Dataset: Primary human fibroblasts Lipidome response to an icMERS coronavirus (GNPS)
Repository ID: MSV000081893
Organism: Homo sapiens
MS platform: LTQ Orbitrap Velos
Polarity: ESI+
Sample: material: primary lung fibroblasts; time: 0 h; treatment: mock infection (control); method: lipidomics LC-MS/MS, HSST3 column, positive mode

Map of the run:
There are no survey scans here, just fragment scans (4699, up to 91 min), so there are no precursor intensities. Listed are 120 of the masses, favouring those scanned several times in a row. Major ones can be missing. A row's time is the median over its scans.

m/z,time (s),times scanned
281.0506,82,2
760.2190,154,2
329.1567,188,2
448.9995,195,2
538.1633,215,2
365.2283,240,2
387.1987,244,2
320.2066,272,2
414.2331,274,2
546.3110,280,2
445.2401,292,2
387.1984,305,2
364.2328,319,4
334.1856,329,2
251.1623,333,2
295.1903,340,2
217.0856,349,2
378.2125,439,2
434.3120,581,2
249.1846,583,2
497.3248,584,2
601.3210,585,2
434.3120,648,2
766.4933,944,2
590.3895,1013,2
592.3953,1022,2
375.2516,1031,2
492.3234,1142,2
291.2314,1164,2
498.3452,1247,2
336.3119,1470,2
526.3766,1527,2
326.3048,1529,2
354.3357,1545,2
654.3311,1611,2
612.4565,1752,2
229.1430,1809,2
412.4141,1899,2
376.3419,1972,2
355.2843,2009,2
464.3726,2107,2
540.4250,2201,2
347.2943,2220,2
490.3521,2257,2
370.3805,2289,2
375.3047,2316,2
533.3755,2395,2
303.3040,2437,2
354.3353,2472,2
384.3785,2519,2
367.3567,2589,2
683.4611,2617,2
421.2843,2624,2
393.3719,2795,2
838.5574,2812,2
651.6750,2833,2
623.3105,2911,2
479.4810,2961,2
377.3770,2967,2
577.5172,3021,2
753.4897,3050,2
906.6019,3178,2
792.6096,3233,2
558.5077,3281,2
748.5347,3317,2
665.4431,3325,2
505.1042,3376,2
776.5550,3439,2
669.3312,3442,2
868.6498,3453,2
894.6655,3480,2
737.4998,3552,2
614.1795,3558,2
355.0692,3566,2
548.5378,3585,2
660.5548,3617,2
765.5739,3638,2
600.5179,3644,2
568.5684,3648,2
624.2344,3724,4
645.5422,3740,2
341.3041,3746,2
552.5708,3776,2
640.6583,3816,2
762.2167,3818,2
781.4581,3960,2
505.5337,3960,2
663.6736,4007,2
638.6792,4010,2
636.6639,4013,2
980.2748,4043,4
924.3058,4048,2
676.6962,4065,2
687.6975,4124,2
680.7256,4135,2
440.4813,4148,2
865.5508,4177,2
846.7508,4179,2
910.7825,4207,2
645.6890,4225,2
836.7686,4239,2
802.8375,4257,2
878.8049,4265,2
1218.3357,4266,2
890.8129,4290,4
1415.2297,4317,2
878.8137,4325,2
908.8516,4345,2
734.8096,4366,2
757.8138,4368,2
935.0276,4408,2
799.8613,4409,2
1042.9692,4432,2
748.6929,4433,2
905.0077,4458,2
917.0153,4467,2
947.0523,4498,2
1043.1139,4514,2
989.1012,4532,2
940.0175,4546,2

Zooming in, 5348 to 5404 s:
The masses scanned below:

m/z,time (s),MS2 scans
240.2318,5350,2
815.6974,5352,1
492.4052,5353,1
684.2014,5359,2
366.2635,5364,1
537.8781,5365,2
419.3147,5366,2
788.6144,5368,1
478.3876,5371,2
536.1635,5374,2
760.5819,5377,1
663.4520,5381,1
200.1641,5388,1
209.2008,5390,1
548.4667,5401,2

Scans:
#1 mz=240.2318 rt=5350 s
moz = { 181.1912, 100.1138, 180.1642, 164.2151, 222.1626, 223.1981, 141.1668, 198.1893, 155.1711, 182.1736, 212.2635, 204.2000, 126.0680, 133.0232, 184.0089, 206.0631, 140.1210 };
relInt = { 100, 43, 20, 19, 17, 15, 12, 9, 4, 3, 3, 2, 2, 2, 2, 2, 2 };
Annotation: Tentative composition C15H30NO+. Some main peaks are unassigned, so the spectrum may be mixed.

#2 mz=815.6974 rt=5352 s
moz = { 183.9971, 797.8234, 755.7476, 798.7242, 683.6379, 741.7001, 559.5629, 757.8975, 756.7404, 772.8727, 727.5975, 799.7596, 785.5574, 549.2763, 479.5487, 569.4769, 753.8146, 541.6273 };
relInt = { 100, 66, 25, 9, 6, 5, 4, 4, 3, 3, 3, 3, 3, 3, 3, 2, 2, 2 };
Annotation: Tentative composition C47H96N2O6P+. Some main peaks are unassigned, so the spectrum may be mixed.

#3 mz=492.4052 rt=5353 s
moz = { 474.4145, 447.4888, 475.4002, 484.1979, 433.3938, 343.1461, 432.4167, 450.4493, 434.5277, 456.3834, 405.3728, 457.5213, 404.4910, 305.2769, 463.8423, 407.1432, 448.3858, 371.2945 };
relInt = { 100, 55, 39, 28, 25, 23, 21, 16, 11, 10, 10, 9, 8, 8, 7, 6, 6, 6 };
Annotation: Precursor loses 2 H2O to 456.3834. Tentative composition C30H54NO4+. This scan alone may not settle the call. Some main peaks are unassigned, so the spectrum may be mixed.

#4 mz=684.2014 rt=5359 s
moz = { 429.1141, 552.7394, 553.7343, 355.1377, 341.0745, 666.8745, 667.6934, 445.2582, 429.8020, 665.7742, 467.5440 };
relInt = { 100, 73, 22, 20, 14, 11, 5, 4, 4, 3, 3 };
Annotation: Reads as siloxane background ion. This scan alone may not settle the call. Estimated probability 0.93.

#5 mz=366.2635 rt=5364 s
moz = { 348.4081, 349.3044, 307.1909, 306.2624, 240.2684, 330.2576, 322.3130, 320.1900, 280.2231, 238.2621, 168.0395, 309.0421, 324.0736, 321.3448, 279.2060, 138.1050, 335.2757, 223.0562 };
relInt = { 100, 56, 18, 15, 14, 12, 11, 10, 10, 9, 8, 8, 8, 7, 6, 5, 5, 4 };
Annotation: Precursor loses C3H9N to 307.1909. Tentative composition C21H36NO4+. This scan alone may not settle the call. Some main peaks are unassigned, so the spectrum may be mixed.

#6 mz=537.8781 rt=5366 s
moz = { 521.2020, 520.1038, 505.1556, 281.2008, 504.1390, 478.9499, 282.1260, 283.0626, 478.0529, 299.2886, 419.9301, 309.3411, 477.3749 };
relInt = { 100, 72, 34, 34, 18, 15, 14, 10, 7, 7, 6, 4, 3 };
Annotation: Reads as inorganic or metal-containing ion. This scan alone may not settle the call. Estimated probability 0.78.

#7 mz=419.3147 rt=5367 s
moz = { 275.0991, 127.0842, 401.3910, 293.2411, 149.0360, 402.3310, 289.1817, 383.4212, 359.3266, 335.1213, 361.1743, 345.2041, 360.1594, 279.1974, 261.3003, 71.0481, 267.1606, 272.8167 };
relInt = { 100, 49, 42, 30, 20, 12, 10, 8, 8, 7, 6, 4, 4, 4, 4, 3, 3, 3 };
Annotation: Tentative composition C26H43O4+. This scan alone may not settle the call. Some main peaks are unassigned, so the spectrum may be mixed.

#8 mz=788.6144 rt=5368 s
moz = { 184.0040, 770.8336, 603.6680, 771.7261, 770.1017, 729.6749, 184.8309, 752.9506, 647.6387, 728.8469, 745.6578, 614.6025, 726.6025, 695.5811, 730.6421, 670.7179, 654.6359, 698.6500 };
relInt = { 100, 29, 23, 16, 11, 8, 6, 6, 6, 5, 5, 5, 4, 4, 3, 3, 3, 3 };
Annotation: Tentative composition C44H87NO8P+.

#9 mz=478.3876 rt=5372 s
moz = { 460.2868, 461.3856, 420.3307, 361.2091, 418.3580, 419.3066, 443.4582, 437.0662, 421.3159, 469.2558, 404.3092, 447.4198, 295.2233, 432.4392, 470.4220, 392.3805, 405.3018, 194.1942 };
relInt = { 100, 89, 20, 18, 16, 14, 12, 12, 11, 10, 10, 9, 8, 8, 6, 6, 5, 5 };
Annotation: Tentative composition C29H52NO4+.

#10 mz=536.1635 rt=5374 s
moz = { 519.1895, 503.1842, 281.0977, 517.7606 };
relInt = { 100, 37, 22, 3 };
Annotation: Reads as siloxane background ion. This scan alone may not settle the call. Estimated probability 0.93.

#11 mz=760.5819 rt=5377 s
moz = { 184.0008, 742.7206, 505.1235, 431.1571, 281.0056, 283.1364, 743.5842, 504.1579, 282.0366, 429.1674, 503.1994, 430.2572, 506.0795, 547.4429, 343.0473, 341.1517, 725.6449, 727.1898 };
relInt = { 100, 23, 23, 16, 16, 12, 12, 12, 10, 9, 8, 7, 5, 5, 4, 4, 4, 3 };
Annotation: Tentative composition C42H83NO8P+. Estimated probability 0.59. Class: Glycerophospholipids.

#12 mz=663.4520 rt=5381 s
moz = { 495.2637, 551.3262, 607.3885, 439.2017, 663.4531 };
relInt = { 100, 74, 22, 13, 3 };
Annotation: Precursor loses C4H8 to 607.3885. Likely Tris(2,4-di-tert-butylphenyl)phosphate, CC(C)(C)c1ccc(OP(=O)(Oc2ccc(C(C)(C)C)cc2C(C)(C)C)Oc2ccc(C(C)(C)C)cc2C(C)(C)C)c(C(C)(C)C)c1 or a close isomer (C42H63O4P, [M+H]+). Estimated probability 0.75. Class: Organic phosphoric acids and derivatives.
Candidates for C42H63O4P [M+H]+, with the chance of each: Tris(2,4-di-tert-butylphenyl)phosphate, CC(C)(C)c1ccc(OP(=O)(Oc2ccc(C(C)(C)C)cc2C(C)(C)C)Oc2ccc(C(C)(C)C)cc2C(C)(C)C)c(C(C)(C)C)c1, p=0.49; tris(3,5-ditert-butylphenyl) phosphate, CC(C)(C)c1cc(OP(=O)(Oc2cc(C(C)(C)C)cc(C(C)(C)C)c2)Oc2cc(C(C)(C)C)cc(C(C)(C)C)c2)cc(C(C)(C)C)c1, p=0.04; not listed, p=0.47

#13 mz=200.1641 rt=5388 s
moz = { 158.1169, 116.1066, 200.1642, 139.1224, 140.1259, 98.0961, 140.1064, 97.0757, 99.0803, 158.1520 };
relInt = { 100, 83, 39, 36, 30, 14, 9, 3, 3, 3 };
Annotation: Precursor loses C3H6 to 158.1169. Likely formula C11H21NO2 ([M+H]+, ion C11H22NO2+). Estimated probability 0.74.

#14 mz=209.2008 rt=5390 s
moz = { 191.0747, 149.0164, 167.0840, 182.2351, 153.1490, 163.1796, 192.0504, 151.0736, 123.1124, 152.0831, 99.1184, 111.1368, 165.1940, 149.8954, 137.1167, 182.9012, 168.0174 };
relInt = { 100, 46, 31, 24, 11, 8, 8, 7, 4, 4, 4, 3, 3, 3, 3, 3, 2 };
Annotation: Ion formula C13H25N2+; adduct and structure open. This scan alone may not settle the call. Some main peaks are unassigned, so the spectrum may be mixed.

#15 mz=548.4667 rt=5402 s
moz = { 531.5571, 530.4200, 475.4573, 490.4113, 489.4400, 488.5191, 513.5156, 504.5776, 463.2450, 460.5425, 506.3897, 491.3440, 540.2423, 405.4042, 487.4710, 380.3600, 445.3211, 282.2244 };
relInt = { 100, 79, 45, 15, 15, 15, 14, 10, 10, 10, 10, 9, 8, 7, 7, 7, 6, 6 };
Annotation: Tentative composition C34H62NO4+. This scan alone may not settle the call.

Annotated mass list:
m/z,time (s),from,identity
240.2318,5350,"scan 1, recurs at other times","tentatively C15H30NO+ (the spectrum may be mixed) (perhaps background, or a peak's tail)"
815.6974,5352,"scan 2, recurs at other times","tentatively C47H96N2O6P+ (the spectrum may be mixed) (perhaps background, or a peak's tail)"
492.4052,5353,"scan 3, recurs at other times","tentatively C30H54NO4+ (the spectrum may be mixed) (perhaps background, or a peak's tail)"
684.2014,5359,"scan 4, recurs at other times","probably a siloxane background ion (perhaps background, or a peak's tail)"
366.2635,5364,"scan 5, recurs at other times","tentatively C21H36NO4+ (the spectrum may be mixed) (perhaps background, or a peak's tail)"
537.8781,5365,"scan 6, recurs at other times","probably an inorganic or metal-containing ion (perhaps background, or a peak's tail)"
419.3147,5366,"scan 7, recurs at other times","tentatively C26H43O4+ (the spectrum may be mixed) (perhaps background, or a peak's tail)"
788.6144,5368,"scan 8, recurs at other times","tentatively C44H87NO8P+ (perhaps background, or a peak's tail)"
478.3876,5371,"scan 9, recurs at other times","tentatively C29H52NO4+ (perhaps background, or a peak's tail)"
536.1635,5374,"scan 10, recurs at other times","probably a siloxane background ion (perhaps background, or a peak's tail)"
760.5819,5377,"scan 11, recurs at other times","tentatively C42H83NO8P+ (perhaps background, or a peak's tail)"
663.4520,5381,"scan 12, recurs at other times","likely Tris(2,4-di-tert-butylphenyl)phosphate or an isomer, C42H63O4P [M+H]+, usually a lab contaminant (perhaps background, or a peak's tail)"
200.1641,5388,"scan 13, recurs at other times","probably C11H21NO2 [M+H]+ (perhaps background, or a peak's tail)"
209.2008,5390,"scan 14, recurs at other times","probably C13H25N2+ (the spectrum may be mixed) (perhaps background, or a peak's tail)"
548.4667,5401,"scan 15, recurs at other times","tentatively C34H62NO4+ (perhaps background, or a peak's tail)"